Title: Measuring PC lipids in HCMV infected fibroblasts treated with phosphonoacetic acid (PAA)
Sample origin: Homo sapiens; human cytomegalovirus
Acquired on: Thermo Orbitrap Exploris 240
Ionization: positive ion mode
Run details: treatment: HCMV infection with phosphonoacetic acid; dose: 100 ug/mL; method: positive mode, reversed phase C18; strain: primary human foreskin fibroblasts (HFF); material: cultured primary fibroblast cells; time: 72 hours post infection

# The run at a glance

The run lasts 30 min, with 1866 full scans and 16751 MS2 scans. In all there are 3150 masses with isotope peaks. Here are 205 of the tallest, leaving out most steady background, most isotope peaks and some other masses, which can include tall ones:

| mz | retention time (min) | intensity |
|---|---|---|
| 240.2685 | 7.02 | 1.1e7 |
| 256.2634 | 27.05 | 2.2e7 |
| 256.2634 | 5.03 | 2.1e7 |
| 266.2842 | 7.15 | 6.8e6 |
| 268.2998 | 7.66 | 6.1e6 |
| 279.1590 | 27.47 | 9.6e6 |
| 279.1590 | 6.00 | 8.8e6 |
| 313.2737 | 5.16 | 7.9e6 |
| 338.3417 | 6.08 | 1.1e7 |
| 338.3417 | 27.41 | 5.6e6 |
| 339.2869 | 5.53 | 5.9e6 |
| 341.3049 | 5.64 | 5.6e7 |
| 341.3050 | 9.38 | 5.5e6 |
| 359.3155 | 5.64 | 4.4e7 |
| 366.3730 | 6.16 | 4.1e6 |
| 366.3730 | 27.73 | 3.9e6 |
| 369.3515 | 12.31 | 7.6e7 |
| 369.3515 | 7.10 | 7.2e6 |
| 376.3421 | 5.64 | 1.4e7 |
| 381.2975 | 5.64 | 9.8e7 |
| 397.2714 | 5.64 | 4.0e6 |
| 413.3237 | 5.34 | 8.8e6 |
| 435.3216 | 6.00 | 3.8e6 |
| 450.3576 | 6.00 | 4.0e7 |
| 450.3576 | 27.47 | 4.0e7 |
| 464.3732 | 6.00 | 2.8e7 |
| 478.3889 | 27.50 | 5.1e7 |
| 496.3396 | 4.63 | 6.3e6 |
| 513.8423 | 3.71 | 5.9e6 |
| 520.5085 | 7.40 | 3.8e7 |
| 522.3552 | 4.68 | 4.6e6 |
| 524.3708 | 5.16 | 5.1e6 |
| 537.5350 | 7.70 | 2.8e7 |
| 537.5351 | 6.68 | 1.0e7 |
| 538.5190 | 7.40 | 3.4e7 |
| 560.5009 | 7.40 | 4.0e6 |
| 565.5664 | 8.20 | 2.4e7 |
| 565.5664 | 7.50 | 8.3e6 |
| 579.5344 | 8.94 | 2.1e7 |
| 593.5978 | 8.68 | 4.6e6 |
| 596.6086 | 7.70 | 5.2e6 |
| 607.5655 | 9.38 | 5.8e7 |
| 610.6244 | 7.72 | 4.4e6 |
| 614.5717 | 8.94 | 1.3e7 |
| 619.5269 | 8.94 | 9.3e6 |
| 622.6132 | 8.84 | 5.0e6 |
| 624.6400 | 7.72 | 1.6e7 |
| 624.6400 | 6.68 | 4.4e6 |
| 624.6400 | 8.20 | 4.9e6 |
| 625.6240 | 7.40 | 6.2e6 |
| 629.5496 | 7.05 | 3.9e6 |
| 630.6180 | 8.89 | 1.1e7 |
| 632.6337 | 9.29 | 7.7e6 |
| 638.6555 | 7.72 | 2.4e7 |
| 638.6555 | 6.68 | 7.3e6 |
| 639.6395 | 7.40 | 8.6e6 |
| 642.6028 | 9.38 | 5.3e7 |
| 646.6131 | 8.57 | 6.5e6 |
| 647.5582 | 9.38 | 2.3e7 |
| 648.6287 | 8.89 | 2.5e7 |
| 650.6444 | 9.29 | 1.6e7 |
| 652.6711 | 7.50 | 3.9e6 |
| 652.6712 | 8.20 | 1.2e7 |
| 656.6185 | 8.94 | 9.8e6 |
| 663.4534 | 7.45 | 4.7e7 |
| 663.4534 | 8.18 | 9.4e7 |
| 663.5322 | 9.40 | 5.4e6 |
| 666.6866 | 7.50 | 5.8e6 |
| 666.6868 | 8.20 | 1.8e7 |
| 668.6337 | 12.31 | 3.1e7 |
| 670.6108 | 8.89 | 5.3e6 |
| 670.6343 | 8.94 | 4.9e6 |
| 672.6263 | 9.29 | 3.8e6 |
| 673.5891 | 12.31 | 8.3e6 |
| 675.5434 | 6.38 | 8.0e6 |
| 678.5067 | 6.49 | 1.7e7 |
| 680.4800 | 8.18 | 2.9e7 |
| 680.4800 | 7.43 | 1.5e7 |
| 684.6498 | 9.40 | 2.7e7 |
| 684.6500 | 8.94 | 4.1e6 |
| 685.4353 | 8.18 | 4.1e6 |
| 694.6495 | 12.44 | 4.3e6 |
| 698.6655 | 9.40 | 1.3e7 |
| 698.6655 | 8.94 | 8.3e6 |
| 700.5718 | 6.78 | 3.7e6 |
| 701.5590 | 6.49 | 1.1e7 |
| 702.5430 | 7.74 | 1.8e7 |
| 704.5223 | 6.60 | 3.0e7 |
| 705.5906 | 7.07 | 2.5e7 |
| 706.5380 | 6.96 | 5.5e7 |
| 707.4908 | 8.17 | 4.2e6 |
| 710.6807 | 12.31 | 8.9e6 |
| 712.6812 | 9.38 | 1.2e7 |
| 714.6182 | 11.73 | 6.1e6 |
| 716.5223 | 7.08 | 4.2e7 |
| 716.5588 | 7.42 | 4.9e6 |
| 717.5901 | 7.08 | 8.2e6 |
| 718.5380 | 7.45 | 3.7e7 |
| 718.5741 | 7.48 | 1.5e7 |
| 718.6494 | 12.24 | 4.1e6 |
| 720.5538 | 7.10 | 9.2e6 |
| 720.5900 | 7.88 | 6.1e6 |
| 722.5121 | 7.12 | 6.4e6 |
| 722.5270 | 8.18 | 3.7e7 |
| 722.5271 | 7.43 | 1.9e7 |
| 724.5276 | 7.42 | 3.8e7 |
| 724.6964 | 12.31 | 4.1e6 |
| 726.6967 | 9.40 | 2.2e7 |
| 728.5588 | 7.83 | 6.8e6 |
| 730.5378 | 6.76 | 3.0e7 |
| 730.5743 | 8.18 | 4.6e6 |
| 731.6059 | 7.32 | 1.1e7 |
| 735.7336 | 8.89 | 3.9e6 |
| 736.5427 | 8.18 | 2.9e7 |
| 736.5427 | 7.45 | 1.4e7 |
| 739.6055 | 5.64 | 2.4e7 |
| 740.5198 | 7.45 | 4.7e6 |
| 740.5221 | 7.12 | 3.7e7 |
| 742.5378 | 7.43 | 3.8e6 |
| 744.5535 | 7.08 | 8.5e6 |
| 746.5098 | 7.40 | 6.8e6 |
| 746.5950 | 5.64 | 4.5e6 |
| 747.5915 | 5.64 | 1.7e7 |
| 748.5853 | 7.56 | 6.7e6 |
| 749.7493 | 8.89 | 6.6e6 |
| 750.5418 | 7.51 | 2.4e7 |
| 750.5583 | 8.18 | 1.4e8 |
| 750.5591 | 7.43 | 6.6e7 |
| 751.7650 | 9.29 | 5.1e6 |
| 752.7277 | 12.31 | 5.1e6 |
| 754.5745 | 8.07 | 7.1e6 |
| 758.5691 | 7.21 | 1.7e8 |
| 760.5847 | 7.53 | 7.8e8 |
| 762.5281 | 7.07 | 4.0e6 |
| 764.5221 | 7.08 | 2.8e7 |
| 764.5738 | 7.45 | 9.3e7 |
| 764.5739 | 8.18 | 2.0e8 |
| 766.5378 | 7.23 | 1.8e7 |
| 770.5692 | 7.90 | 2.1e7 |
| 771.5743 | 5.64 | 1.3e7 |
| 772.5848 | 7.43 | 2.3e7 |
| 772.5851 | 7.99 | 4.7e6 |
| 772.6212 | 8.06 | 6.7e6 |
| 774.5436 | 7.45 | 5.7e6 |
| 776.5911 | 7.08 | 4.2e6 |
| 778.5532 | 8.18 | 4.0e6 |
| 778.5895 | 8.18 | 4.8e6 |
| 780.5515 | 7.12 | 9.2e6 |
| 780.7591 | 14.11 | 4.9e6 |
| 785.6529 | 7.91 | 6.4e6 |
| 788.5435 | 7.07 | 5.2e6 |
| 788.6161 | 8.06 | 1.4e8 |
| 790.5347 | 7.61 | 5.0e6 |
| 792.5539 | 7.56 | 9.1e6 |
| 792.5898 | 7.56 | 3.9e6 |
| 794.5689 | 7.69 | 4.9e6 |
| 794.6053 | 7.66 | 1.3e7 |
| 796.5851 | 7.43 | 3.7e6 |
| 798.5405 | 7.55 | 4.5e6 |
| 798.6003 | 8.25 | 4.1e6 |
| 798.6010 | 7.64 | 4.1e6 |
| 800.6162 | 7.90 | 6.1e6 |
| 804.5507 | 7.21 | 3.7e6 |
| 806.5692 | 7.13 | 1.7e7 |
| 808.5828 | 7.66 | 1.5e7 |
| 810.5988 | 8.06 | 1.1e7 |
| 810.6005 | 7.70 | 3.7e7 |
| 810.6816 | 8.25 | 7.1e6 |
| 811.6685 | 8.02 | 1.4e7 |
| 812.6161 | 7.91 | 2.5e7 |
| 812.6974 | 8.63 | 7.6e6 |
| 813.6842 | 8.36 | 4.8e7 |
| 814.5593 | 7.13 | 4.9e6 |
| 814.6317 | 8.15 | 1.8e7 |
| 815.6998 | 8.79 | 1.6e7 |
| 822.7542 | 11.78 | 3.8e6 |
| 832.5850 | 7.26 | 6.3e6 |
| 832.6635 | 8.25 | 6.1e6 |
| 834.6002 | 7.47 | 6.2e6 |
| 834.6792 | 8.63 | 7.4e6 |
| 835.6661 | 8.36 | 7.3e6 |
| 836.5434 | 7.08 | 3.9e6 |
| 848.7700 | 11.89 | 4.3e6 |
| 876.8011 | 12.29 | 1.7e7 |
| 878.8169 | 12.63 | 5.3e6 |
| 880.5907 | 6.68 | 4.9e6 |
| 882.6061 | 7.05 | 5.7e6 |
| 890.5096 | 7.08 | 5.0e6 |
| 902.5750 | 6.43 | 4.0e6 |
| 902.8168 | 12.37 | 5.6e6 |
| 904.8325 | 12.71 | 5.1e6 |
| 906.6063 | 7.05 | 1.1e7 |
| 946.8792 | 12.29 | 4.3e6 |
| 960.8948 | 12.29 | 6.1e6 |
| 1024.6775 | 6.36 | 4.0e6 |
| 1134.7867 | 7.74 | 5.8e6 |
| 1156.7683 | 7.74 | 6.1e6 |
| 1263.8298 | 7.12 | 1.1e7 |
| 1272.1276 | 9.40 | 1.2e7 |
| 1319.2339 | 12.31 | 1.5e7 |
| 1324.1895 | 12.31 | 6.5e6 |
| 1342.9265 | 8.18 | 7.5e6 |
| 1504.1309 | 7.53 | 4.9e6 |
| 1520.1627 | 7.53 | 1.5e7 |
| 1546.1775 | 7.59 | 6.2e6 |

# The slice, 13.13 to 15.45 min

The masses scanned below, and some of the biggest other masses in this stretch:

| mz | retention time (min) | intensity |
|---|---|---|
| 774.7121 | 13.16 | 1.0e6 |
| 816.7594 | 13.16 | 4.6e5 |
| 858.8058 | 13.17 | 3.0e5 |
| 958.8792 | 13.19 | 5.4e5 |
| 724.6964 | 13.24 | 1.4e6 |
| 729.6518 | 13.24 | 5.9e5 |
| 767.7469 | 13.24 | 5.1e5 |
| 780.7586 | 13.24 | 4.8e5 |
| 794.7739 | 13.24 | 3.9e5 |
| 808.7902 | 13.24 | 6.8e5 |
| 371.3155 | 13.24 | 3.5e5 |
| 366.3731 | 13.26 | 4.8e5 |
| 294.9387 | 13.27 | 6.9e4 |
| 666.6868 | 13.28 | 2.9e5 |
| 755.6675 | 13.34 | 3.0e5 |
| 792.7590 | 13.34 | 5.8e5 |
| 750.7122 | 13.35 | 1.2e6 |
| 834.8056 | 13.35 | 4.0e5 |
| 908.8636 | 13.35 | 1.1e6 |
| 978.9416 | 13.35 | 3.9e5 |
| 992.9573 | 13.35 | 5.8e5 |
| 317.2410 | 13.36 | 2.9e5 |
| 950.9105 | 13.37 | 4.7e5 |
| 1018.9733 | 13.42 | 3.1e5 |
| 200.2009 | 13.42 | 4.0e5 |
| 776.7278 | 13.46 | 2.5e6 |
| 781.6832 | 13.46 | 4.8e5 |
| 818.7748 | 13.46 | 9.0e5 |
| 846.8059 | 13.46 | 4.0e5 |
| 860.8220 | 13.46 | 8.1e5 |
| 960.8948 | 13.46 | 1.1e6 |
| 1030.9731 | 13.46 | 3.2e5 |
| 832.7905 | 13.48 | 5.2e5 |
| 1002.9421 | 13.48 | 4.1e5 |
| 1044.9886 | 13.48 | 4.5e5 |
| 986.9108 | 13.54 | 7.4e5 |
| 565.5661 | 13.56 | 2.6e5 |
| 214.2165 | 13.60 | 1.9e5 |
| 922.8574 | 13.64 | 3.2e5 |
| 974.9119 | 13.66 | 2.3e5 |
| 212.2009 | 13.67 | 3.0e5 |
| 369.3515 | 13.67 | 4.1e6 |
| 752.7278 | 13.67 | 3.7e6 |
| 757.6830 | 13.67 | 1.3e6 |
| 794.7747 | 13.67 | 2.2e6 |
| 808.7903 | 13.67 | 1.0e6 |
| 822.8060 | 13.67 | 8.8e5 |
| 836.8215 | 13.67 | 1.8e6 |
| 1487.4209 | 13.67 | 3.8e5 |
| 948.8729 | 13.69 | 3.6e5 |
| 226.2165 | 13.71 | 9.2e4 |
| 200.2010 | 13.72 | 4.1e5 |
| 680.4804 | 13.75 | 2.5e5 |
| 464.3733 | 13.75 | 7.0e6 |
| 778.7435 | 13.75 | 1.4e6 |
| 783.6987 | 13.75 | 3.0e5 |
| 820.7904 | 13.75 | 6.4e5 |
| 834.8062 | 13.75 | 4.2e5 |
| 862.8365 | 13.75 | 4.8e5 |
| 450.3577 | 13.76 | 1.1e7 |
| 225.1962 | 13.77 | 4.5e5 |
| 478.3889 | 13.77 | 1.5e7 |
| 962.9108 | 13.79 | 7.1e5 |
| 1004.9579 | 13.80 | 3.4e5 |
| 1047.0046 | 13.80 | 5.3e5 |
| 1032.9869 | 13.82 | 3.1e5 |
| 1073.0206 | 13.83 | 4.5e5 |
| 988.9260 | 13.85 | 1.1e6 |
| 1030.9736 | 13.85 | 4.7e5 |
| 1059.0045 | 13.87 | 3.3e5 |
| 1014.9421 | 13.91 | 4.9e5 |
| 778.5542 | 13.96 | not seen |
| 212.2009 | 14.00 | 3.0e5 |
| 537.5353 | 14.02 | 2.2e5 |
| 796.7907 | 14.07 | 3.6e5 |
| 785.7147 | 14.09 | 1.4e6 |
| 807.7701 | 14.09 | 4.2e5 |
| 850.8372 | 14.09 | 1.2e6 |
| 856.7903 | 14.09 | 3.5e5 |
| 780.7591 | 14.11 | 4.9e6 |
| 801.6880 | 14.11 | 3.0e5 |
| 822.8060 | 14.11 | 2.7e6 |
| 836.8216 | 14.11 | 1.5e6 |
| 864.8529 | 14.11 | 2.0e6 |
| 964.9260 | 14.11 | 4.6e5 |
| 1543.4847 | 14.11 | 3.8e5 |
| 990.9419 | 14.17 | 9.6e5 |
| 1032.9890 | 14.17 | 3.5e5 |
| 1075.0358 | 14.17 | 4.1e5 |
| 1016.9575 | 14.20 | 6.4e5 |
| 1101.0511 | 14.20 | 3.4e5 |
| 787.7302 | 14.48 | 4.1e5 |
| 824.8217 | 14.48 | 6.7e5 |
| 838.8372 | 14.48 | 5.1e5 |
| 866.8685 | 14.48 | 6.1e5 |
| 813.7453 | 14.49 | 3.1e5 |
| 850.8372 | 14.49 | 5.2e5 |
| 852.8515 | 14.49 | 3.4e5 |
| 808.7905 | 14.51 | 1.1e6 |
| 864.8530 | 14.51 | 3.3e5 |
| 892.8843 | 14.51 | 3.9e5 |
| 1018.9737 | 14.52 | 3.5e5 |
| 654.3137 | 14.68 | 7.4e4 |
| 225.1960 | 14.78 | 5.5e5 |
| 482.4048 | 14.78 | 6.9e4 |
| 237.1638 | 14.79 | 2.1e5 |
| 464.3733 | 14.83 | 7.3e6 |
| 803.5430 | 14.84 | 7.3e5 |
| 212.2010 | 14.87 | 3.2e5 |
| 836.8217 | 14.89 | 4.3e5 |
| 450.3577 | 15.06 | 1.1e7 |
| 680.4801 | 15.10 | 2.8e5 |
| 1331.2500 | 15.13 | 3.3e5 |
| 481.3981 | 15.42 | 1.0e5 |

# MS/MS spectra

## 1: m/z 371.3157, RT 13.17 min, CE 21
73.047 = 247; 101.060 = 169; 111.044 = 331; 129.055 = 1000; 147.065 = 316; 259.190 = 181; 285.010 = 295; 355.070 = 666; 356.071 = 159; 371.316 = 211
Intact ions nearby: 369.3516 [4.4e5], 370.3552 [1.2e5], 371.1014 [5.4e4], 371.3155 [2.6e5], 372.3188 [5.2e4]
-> Tentatively Di(2-ethylhexyl) adipate, CCCCC(CC)COC(=O)CCCCC(=O)OCC(CC)CCCC (C22H42O4, [M+H]+).
Fragment ions:
- m/z 101.060 C5H9O2+
- m/z 111.044 C6H7O2+
- m/z 129.055 C6H9O3+
- m/z 147.065 C6H11O4+
- m/z 259.190 C14H27O4+ (C8H16 lost)
- m/z 371.316 precursor
Chance of each structure for C22H42O4 [M+H]+:
- Di(2-ethylhexyl) adipate, CCCCC(CC)COC(=O)CCCCC(=O)OCC(CC)CCCC: 69%
- Dioctyl adipate, CCCCCCCCOC(=O)CCCCC(=O)OCCCCCCCC: 7%
- not listed: 24%

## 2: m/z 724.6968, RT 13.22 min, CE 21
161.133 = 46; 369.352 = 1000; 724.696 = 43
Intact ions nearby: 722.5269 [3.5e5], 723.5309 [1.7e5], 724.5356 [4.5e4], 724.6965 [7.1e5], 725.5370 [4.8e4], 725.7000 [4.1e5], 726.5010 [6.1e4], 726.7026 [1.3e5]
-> Probably CE 22:1, C49H86O2, as [M+NH4]+.
Fragment ions:
- m/z 161.133 C12H17+
- m/z 369.352 C27H45+
- m/z 724.696 precursor

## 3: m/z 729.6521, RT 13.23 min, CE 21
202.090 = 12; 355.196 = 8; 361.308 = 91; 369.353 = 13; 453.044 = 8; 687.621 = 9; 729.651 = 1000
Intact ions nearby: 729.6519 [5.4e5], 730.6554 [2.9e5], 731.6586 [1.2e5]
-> Appears at about the same time as scan 2, and the two masses fit one molecule, C49H86O2, as [M+NH4]+ there and [M+Na]+ here. Tentatively the lipid CE 22:1 (C49H86O2, [M+Na]+). Another ion of the same compound would help confirm this.
Fragment ions:
- m/z 361.308 C22H42NaO2+
- m/z 729.651 precursor

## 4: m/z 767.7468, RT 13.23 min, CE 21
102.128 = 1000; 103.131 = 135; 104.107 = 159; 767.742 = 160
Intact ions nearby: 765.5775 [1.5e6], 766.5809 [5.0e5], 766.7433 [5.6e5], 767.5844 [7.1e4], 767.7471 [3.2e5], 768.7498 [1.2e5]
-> Best ion formula, uncertain: C52H96NO2+. What was isolated is the M+1 isotope of that ion.

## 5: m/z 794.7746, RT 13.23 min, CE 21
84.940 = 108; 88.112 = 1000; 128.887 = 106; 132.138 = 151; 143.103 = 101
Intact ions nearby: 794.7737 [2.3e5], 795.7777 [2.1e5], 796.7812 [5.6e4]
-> Best ion formula, uncertain: C54H100NO2+.
Fragment ions:
- m/z 88.112 C5H14N+
- m/z 132.138 C7H18NO+

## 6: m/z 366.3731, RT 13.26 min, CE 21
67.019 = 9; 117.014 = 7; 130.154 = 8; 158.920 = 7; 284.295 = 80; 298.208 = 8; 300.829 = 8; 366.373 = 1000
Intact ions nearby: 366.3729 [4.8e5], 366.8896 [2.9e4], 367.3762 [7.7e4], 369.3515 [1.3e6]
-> Best ion formula, uncertain: C24H48NO+.
Fragment ions:
- m/z 67.019 C4H3O+
- m/z 284.295 C18H38NO+ (C6H10 lost)
- m/z 366.373 precursor
Chance of each structure for C24H47NO [M+H]+:
- N-cyclohexyloctadecanamide, CCCCCCCCCCCCCCCCCC(=O)NC1CCCCC1: 12%
- not listed: 88%

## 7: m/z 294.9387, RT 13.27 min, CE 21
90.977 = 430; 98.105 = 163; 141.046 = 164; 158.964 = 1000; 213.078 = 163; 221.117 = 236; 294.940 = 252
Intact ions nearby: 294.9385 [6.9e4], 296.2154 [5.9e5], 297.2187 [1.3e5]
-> Likely salt cluster ion.

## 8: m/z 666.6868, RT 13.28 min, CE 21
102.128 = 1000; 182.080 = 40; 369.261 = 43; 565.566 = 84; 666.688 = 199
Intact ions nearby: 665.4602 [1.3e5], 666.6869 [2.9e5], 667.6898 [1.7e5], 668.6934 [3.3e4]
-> Formula candidates: C42H88N3O2+ 0.35.

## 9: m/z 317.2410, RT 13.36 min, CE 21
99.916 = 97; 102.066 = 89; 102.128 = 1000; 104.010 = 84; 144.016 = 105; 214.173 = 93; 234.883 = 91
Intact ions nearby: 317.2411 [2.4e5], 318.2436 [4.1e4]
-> Unassigned.

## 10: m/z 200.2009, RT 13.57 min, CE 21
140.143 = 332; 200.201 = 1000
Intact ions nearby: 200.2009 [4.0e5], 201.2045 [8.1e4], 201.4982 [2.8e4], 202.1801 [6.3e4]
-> Ion formula C12H26NO+; adduct and structure open.
Fragment ions:
- m/z 140.143 C9H18N+ (C3H8O lost)
- m/z 200.201 precursor

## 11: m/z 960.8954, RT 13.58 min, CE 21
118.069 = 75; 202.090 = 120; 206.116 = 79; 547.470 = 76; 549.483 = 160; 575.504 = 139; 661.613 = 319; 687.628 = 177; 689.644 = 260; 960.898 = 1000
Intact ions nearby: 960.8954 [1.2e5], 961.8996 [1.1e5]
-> triacylglycerol; TG 58:2; C61H114O6; [M+NH4]+.
Fragment ions:
- m/z 575.504 C37H67O4+
- m/z 661.613 C43H81O4+
- m/z 687.628 C45H83O4+
- m/z 689.644 C45H85O4+
- m/z 960.898 precursor

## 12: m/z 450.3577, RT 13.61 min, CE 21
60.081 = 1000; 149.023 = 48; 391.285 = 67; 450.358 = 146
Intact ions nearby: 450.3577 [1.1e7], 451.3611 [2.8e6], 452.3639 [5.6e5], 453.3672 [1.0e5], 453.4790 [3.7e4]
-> Ion formula C27H48NO4+; adduct and structure open.
Fragment ions:
- m/z 60.081 C3H10N+
- m/z 149.023 C8H5O3+
- m/z 391.285 C24H39O4+ (C3H9N lost)
- m/z 450.358 precursor

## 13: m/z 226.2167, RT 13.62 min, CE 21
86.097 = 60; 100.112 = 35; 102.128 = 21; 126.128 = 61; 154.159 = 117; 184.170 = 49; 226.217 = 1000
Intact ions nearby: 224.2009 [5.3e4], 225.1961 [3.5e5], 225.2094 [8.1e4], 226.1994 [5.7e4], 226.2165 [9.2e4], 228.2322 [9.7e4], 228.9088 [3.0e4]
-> Best ion formula, uncertain: C14H28NO+.
Fragment ions:
- m/z 86.097 C5H12N+ (C9H16O lost)
- m/z 100.112 C6H14N+ (C8H14O lost)
- m/z 102.128 C6H16N+ (C8H12O lost)
- m/z 126.128 C8H16N+ (C6H12O lost)
- m/z 154.159 C10H20N+ (C4H8O lost)
- m/z 184.170 C11H22NO+ (C3H6 lost)
- m/z 226.217 precursor

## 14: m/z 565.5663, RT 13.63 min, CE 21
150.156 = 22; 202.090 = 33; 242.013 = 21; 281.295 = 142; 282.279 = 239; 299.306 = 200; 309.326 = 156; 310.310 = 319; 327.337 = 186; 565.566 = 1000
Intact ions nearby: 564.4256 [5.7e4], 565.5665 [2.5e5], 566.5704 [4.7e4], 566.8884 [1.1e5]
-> Ion formula C36H73N2O2+; adduct and structure open.
Fragment ions:
- m/z 281.295 C18H37N2+
- m/z 282.279 C18H36NO+
- m/z 299.306 C18H39N2O+
- m/z 309.326 C20H41N2+
- m/z 310.310 C20H40NO+
- m/z 327.337 C20H43N2O+
- m/z 565.566 precursor

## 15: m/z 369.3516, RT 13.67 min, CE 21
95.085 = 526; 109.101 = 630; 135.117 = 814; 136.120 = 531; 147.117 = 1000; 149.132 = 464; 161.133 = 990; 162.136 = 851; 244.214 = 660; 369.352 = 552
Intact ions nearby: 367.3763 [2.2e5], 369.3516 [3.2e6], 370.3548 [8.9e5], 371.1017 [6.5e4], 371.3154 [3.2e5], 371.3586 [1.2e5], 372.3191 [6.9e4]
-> Ion formula C27H45+; adduct and structure open. May be an in-source fragment.
Fragment ions:
- m/z 95.085 C7H11+
- m/z 109.101 C8H13+
- m/z 135.117 C10H15+
- m/z 147.117 C11H15+
- m/z 149.132 C11H17+
- m/z 161.133 C12H17+
- m/z 369.352 precursor

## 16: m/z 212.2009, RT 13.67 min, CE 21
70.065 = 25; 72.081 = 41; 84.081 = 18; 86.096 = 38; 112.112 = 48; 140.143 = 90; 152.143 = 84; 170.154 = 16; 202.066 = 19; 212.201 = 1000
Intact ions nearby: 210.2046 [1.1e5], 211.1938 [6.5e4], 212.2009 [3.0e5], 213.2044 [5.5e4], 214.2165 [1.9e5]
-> Ion formula C13H26NO+; adduct and structure open.
Fragment ions:
- m/z 70.065 C4H8N+ (C9H18O lost)
- m/z 72.081 C4H10N+ (C9H16O lost)
- m/z 84.081 C5H10N+ (C8H16O lost)
- m/z 86.096 C5H12N+ (C8H14O lost)
- m/z 112.112 C7H14N+ (C6H12O lost)
- m/z 140.143 C9H18N+ (C4H8O lost)
- m/z 152.143 C10H18N+ (C3H8O lost)
- m/z 170.154 C10H20NO+ (C3H6 lost)
- m/z 212.201 precursor

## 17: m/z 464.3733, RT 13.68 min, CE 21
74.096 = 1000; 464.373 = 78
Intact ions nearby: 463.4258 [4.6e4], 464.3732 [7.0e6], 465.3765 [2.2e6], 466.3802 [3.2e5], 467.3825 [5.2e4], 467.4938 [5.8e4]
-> Best ion formula, uncertain: C28H50NO4+.
Fragment ions:
- m/z 74.096 C4H12N+
- m/z 464.373 precursor

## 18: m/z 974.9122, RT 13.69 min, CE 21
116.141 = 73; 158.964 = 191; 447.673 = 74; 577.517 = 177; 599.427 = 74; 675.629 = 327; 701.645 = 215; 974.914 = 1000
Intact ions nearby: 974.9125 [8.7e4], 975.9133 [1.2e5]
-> Best ion formula, uncertain: C62H120NO6+.

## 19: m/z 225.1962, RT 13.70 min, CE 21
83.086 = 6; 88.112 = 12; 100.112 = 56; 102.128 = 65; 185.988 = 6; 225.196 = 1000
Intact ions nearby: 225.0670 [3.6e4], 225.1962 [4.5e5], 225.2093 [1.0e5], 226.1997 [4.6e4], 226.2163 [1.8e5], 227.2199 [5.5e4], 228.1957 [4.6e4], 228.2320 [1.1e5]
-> Dicyclohexylurea, O=C(NC1CCCCC1)NC1CCCCC1; C13H24N2O, [M+H]+. No standard was run.
Fragment ions:
- m/z 83.086 C6H11+ (*C1CCCCC1)
- m/z 88.112 C5H14N+ (C8H11NO lost)
- m/z 100.112 C6H14N+ (*NC1CCCCC1)
- m/z 102.128 C6H16N+ (C7H9NO lost)
- m/z 225.196 precursor
Chance of each structure for C13H24N2O [M+H]+:
- Dicyclohexylurea, O=C(NC1CCCCC1)NC1CCCCC1: 92%
- not listed: 8%

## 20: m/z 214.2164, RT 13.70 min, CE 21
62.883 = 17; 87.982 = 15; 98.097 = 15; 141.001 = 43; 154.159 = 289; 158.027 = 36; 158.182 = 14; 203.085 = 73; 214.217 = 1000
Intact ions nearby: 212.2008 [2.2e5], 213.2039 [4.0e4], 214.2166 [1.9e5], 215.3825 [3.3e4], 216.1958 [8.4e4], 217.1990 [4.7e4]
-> C13H28NO+; most likely C13H27NO as [M+H]+. No structure assigned.
Fragment ions:
- m/z 98.097 C6H12N+ (C7H16O lost)
- m/z 154.159 C10H20N+ (C3H8O lost)
- m/z 214.217 precursor

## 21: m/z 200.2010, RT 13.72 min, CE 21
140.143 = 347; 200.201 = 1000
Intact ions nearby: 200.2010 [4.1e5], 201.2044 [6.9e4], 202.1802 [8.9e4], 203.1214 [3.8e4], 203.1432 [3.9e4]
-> Ion formula C12H26NO+; adduct and structure open.
Fragment ions:
- m/z 140.143 C9H18N+ (C3H8O lost)
- m/z 200.201 precursor

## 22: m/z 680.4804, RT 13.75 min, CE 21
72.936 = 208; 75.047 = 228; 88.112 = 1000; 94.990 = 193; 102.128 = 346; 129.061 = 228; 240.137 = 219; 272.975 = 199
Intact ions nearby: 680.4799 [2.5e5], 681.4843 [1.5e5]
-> Ion formula C42H67NO4P+; adduct and structure open. Another ion of the same compound would help confirm this.
Fragment ions:
- m/z 94.990 CH4O3P+
- m/z 240.137 C9H23NO4P+

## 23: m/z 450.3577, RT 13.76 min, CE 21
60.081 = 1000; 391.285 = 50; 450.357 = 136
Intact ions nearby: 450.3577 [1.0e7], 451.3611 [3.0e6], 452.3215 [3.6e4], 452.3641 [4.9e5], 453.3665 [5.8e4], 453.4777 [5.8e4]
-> Ion formula C27H48NO4+; adduct and structure open.
Fragment ions:
- m/z 60.081 C3H10N+
- m/z 391.285 C24H39O4+ (C3H9N lost)
- m/z 450.357 precursor

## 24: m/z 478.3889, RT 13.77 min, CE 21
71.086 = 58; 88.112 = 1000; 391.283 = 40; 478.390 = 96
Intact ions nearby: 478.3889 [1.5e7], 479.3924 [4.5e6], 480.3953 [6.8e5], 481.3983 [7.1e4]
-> Best ion formula, uncertain: C29H52NO4+.
Fragment ions:
- m/z 71.086 C5H11+
- m/z 88.112 C5H14N+
- m/z 391.283 C24H39O4+ (C5H13N lost)
- m/z 478.390 precursor

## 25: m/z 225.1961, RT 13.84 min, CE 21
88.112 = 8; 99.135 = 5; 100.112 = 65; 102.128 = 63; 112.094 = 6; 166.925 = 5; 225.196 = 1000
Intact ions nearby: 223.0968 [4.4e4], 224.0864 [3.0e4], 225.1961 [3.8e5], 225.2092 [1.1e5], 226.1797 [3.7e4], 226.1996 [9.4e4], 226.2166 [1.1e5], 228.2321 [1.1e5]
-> Dicyclohexylurea, O=C(NC1CCCCC1)NC1CCCCC1; C13H24N2O, [M+H]+. No standard was run.
Fragment ions:
- m/z 88.112 C5H14N+ (C8H11NO lost)
- m/z 100.112 C6H14N+ (*NC1CCCCC1)
- m/z 102.128 C6H16N+ (C7H9NO lost)
- m/z 225.196 precursor
Chance of each structure for C13H24N2O [M+H]+:
- Dicyclohexylurea, O=C(NC1CCCCC1)NC1CCCCC1: 92%
- not listed: 8%

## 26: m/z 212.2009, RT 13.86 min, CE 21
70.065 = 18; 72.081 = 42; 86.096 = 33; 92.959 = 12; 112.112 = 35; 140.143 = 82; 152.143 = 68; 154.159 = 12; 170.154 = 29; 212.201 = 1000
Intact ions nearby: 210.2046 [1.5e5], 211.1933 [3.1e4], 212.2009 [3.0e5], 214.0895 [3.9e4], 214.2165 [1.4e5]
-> Ion formula C13H26NO+; adduct and structure open.
Fragment ions:
- m/z 70.065 C4H8N+ (C9H18O lost)
- m/z 72.081 C4H10N+ (C9H16O lost)
- m/z 86.096 C5H12N+ (C8H14O lost)
- m/z 112.112 C7H14N+ (C6H12O lost)
- m/z 140.143 C9H18N+ (C4H8O lost)
- m/z 152.143 C10H18N+ (C3H8O lost)
- m/z 154.159 C10H20N+ (C3H6O lost)
- m/z 170.154 C10H20NO+ (C3H6 lost)
- m/z 212.201 precursor

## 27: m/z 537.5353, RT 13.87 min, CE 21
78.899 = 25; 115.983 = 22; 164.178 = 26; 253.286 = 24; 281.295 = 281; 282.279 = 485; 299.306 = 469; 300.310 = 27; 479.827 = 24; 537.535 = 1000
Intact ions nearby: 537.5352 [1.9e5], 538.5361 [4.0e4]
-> C34H69N2O2+; most likely C34H68N2O2 as [M+H]+. No structure assigned. Class: Fatty Acyls.
Fragment ions:
- m/z 281.295 C18H37N2+
- m/z 282.279 C18H36NO+
- m/z 299.306 C18H39N2O+
- m/z 537.535 precursor
Chance of each structure for C34H68N2O2 [M+H]+:
- N-[2-(hexadecanoylamino)ethyl]hexadecanamide, CCCCCCCCCCCCCCCC(=O)NCCNC(=O)CCCCCCCCCCCCCCC: 57%
- not listed: 43%

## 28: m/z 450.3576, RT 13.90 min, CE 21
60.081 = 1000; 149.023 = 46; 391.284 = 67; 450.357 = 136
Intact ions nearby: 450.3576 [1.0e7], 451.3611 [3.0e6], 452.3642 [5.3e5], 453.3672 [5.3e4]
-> Ion formula C27H48NO4+; adduct and structure open.
Fragment ions:
- m/z 60.081 C3H10N+
- m/z 149.023 C8H5O3+
- m/z 391.284 C24H39O4+ (C3H9N lost)
- m/z 450.357 precursor

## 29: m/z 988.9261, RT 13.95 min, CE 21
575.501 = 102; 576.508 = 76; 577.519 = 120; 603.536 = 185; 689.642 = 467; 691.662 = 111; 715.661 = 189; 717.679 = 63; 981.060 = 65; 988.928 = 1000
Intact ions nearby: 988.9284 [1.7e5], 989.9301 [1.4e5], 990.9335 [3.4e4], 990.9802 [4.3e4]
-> Level 3: TG 60:2 | C63H118O6 | [M+NH4]+.
Fragment ions:
- m/z 577.519 C37H69O4+
- m/z 715.661 C47H87O4+
- m/z 988.928 precursor

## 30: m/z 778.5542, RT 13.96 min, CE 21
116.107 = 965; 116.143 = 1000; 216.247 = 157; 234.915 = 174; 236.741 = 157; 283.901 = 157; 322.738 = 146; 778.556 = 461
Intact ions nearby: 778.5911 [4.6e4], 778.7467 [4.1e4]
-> No confident match or formula.

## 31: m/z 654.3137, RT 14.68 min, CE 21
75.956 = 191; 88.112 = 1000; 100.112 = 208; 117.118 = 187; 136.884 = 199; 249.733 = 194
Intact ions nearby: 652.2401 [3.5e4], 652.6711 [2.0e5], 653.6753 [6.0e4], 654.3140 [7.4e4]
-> No annotation.

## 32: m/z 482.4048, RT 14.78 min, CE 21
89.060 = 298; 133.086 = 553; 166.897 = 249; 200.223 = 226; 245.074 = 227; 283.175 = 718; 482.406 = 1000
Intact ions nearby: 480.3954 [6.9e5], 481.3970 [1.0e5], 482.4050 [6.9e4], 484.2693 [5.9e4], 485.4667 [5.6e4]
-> Tentatively CCCCCCCCCCCCCOCCOCCOCCOCCOCCOCCO or a related isomer (C25H52O7, [M+NH4]+). Class: Organooxygen compounds.
Fragment ions:
- m/z 283.175 C12H27O7+ (C13H29N lost)
- m/z 482.406 precursor
Chance of each structure for C25H52O7 [M+NH4]+:
- CCCCCCCCCCCCCOCCOCCOCCOCCOCCOCCO: 30%
- not listed: 70%

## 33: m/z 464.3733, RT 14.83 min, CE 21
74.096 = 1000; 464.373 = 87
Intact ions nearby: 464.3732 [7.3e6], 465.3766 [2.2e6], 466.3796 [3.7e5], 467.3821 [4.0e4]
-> Best ion formula, uncertain: C28H50NO4+.
Fragment ions:
- m/z 74.096 C4H12N+
- m/z 464.373 precursor

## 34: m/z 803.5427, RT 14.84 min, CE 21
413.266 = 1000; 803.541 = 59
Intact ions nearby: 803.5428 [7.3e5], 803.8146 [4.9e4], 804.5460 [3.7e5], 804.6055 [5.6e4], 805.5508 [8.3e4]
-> Ion formula C48H76NaO8+; adduct and structure open.
Fragment ions:
- m/z 413.266 C24H38NaO4+
- m/z 803.541 precursor

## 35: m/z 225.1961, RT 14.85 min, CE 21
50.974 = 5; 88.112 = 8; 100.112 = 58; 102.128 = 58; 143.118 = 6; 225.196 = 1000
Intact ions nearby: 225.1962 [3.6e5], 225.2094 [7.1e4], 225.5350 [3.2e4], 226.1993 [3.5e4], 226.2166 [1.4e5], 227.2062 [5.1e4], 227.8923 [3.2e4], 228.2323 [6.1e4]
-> Dicyclohexylurea, O=C(NC1CCCCC1)NC1CCCCC1; C13H24N2O, [M+H]+. No standard was run.
Fragment ions:
- m/z 88.112 C5H14N+ (C8H11NO lost)
- m/z 100.112 C6H14N+ (*NC1CCCCC1)
- m/z 102.128 C6H16N+ (C7H9NO lost)
- m/z 143.118 C7H15N2O+ (*NC(=O)NC1CCCCC1)
- m/z 225.196 precursor
Chance of each structure for C13H24N2O [M+H]+:
- Dicyclohexylurea, O=C(NC1CCCCC1)NC1CCCCC1: 92%
- not listed: 8%

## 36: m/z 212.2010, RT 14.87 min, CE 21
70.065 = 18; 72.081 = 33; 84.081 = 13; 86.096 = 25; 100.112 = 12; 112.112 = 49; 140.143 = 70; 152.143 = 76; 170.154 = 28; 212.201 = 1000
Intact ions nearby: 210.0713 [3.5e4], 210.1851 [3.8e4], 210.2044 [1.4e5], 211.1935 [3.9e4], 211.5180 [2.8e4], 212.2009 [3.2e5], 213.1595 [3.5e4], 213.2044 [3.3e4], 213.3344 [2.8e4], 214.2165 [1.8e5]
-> Ion formula C13H26NO+; adduct and structure open.
Fragment ions:
- m/z 70.065 C4H8N+ (C9H18O lost)
- m/z 72.081 C4H10N+ (C9H16O lost)
- m/z 84.081 C5H10N+ (C8H16O lost)
- m/z 86.096 C5H12N+ (C8H14O lost)
- m/z 100.112 C6H14N+ (C7H12O lost)
- m/z 112.112 C7H14N+ (C6H12O lost)
- m/z 140.143 C9H18N+ (C4H8O lost)
- m/z 152.143 C10H18N+ (C3H8O lost)
- m/z 170.154 C10H20NO+ (C3H6 lost)
- m/z 212.201 precursor

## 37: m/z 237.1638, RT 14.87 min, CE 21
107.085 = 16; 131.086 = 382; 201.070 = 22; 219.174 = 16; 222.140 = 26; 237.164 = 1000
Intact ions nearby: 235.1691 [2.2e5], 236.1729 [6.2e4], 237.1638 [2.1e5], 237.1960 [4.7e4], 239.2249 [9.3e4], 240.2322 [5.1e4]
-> Ion formula C18H21+; adduct and structure open.
Fragment ions:
- m/z 107.085 C8H11+ (C10H10 lost)
- m/z 131.086 C10H11+ (C8H10 lost)
- m/z 237.164 precursor

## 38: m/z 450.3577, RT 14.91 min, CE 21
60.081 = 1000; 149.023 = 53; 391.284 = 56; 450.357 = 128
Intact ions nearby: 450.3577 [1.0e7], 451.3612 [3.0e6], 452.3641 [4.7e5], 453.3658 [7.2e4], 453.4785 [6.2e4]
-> Ion formula C27H48NO4+; adduct and structure open.
Fragment ions:
- m/z 60.081 C3H10N+
- m/z 149.023 C8H5O3+
- m/z 391.284 C24H39O4+ (C3H9N lost)
- m/z 450.357 precursor

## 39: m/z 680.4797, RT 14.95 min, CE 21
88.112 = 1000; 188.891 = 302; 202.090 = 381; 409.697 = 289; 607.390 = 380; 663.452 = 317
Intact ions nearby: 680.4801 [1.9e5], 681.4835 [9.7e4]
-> Ion formula C42H67NO4P+; adduct and structure open. Another ion of the same compound would help confirm this.
Fragment ions:
- m/z 607.390 C38H56O4P+ (C4H11N lost)
- m/z 663.452 C42H64O4P+ (NH3 lost)

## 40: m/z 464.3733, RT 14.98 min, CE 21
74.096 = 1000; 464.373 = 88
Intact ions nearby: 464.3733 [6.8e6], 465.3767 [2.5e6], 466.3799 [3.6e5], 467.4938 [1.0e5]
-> Best ion formula, uncertain: C28H50NO4+.
Fragment ions:
- m/z 74.096 C4H12N+
- m/z 464.373 precursor

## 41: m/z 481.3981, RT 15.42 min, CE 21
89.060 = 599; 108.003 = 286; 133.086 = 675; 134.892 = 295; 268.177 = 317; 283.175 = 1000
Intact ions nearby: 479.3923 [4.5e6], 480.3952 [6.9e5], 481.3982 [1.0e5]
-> Best ion formula, uncertain: C28H53N2O4+. Another ion of the same compound would help confirm this.

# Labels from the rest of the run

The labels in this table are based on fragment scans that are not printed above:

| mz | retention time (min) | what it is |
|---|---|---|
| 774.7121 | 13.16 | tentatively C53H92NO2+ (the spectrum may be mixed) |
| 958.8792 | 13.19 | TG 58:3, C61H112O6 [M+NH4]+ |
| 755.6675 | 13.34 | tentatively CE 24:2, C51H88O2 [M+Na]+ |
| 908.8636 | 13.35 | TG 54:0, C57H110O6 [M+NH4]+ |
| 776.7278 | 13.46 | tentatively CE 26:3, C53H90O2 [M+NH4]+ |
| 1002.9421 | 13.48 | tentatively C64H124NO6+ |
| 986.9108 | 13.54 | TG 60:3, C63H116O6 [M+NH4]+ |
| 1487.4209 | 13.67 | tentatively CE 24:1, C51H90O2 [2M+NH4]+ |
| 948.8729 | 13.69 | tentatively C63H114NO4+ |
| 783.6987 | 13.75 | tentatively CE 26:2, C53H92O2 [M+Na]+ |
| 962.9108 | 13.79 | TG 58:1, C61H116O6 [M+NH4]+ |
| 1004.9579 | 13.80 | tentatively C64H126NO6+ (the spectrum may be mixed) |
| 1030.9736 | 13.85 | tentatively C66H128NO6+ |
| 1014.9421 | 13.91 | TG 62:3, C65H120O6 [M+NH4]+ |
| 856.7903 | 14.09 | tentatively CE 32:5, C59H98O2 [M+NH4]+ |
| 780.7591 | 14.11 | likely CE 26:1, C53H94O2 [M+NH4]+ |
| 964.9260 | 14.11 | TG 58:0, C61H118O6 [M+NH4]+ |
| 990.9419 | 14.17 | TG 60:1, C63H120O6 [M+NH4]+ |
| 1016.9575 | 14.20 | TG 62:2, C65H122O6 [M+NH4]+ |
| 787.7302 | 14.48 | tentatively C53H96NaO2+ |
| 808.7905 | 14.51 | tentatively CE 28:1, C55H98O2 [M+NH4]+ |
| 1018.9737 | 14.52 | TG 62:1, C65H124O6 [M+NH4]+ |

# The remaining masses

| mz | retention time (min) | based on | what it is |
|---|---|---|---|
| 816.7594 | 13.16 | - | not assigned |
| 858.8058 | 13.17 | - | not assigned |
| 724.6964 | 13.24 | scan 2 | likely CE 22:1, C49H86O2 [M+NH4]+ |
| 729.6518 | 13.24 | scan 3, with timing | probably [M+Na]+ of the molecule that gives 724.6964 (likely CE 22:1) |
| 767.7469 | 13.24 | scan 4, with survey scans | probably an isotope peak of 766.7435 |
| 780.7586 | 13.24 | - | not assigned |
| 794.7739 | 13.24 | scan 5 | tentatively C54H100NO2+ |
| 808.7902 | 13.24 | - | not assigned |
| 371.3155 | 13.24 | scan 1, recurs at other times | tentatively Di(2-ethylhexyl) adipate, C22H42O4 [M+H]+, usually a lab contaminant (perhaps background, or a peak's tail) |
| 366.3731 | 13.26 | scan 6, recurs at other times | tentatively C24H48NO+ (perhaps background, or a peak's tail) |
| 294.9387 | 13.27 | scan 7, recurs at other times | probably a salt cluster ion (perhaps background, or a peak's tail) |
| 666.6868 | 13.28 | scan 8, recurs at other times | not assigned (perhaps background, or a peak's tail) |
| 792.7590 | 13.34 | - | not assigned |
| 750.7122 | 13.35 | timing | probably [M+NH4]+ of the molecule that gives 755.6675 (tentatively CE 24:2) |
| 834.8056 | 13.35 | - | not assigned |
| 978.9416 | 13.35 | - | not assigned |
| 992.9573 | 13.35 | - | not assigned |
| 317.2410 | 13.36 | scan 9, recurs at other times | not assigned (perhaps background, or a peak's tail) |
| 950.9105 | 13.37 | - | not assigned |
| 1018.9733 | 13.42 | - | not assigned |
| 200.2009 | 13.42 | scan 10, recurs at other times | C12H26NO+ (perhaps background, or a peak's tail) |
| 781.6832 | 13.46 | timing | probably [M+Na]+ of the molecule that gives 776.7278 (tentatively CE 26:3) |
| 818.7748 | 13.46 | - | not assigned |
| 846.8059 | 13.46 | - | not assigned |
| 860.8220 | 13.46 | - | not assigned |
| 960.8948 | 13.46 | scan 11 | TG 58:2, C61H114O6 [M+NH4]+ |
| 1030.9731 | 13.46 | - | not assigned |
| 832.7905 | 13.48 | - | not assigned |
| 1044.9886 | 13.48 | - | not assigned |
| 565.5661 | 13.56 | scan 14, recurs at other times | C36H73N2O2+ (perhaps background, or a peak's tail) |
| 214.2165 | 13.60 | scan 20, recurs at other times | probably C13H27NO [M+H]+ (perhaps background, or a peak's tail) |
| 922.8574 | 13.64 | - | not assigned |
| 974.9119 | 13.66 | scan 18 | tentatively C62H120NO6+ |
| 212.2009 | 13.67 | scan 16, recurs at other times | C13H26NO+ (perhaps background, or a peak's tail) |
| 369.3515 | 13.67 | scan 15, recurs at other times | C27H45+ (perhaps background, or a peak's tail) |
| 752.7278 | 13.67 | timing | probably [M+NH4]+ of the molecule that gives 1487.4209 (tentatively CE 24:1) |
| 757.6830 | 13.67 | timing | probably [M+Na]+ of the molecule that gives 1487.4209 (tentatively CE 24:1) |
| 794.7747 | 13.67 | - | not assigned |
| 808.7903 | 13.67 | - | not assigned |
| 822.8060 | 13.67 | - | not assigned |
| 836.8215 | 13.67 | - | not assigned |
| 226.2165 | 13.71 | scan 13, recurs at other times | tentatively C14H28NO+ (perhaps background, or a peak's tail) |
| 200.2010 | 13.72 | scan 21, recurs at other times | C12H26NO+ (perhaps background, or a peak's tail) |
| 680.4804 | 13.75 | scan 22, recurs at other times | probably C42H67NO4P+ (perhaps background, or a peak's tail) |
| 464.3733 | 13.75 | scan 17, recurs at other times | tentatively C28H50NO4+ (perhaps background, or a peak's tail) |
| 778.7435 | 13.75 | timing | probably [M+NH4]+ of the molecule that gives 783.6987 (tentatively CE 26:2) |
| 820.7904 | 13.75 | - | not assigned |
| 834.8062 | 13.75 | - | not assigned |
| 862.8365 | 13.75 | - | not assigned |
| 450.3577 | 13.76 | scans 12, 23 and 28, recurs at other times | C27H48NO4+ (perhaps background, or a peak's tail) |
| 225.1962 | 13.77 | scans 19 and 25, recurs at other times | Dicyclohexylurea, C13H24N2O [M+H]+, usually a lab contaminant (perhaps background, or a peak's tail) |
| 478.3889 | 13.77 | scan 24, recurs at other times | tentatively C29H52NO4+ (perhaps background, or a peak's tail) |
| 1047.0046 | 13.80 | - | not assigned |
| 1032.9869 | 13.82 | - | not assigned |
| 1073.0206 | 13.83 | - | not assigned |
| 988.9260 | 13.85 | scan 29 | TG 60:2, C63H118O6 [M+NH4]+ |
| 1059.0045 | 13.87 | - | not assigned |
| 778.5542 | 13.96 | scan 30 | not assigned |
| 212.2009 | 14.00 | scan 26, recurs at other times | C13H26NO+ (perhaps background, or a peak's tail) |
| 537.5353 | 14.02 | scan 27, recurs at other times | probably C34H68N2O2 [M+H]+ (perhaps background, or a peak's tail) |
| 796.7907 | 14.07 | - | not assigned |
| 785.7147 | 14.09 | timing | probably [M+Na]+ of the molecule that gives 780.7591 (likely CE 26:1) |
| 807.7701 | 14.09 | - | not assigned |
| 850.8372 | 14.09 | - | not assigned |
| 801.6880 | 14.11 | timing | probably [M+K]+ of the molecule that gives 780.7591 (likely CE 26:1) |
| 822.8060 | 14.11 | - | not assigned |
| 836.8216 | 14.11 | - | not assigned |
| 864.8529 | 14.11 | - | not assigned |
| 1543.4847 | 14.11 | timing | probably [2M+NH4]+ of the molecule that gives 780.7591 (likely CE 26:1) |
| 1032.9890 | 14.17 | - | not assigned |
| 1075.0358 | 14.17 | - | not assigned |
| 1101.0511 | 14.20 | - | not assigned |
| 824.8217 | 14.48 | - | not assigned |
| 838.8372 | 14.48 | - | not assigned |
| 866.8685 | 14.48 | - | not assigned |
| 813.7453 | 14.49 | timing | probably [M+Na]+ of the molecule that gives 808.7905 (tentatively CE 28:1) |
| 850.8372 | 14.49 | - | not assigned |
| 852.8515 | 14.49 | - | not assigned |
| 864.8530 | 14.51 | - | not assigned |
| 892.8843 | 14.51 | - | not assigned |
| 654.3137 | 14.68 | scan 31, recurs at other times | not assigned (perhaps background, or a peak's tail) |
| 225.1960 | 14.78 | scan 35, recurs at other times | Dicyclohexylurea, C13H24N2O [M+H]+, usually a lab contaminant (perhaps background, or a peak's tail) |
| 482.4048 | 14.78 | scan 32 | tentatively CCCCCCCCCCCCCOCCOCCOCCOCCOCCOCCO or an isomer, C25H52O7 [M+NH4]+, usually a lab contaminant |
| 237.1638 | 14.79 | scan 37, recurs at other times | C18H21+ (perhaps background, or a peak's tail) |
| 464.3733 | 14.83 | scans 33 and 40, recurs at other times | tentatively C28H50NO4+ (perhaps background, or a peak's tail) |
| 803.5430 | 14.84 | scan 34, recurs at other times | C48H76NaO8+ (perhaps background, or a peak's tail) |
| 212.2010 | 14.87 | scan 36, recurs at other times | C13H26NO+ (perhaps background, or a peak's tail) |
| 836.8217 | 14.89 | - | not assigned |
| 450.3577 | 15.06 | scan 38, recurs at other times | C27H48NO4+ (perhaps background, or a peak's tail) |
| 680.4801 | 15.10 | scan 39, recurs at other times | probably C42H67NO4P+ (perhaps background, or a peak's tail) |
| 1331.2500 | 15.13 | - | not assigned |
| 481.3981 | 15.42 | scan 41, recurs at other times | tentatively C28H53N2O4+ (perhaps background, or a peak's tail) |

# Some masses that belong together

- At 13.24 min, 2 masses probably come from one molecule, likely CE 22:1 (C49H86O2): 724.6964 [M+NH4]+ and 729.6518 [M+Na]+.
- At 13.34 min, 2 masses probably come from one molecule, tentatively CE 24:2 (C51H88O2): 755.6675 [M+Na]+ and 750.7122 [M+NH4]+.
- At 13.46 min, 2 masses probably come from one molecule, tentatively CE 26:3 (C53H90O2): 776.7278 [M+NH4]+ and 781.6832 [M+Na]+.
- At 13.67 min, 3 masses probably come from one molecule, tentatively CE 24:1 (C51H90O2): 1487.4209 [2M+NH4]+, 757.6830 [M+Na]+ and 752.7278 [M+NH4]+.
- At 13.75 min, 2 masses probably come from one molecule, tentatively CE 26:2 (C53H92O2): 783.6987 [M+Na]+ and 778.7435 [M+NH4]+.
- At 14.11 min, 4 masses probably come from one molecule, likely CE 26:1 (C53H94O2): 780.7591 [M+NH4]+, 785.7147 [M+Na]+, 801.6880 [M+K]+ and 1543.4847 [2M+NH4]+.
- At 14.51 min, 2 masses probably come from one molecule, tentatively CE 28:1 (C55H98O2): 808.7905 [M+NH4]+ and 813.7453 [M+Na]+.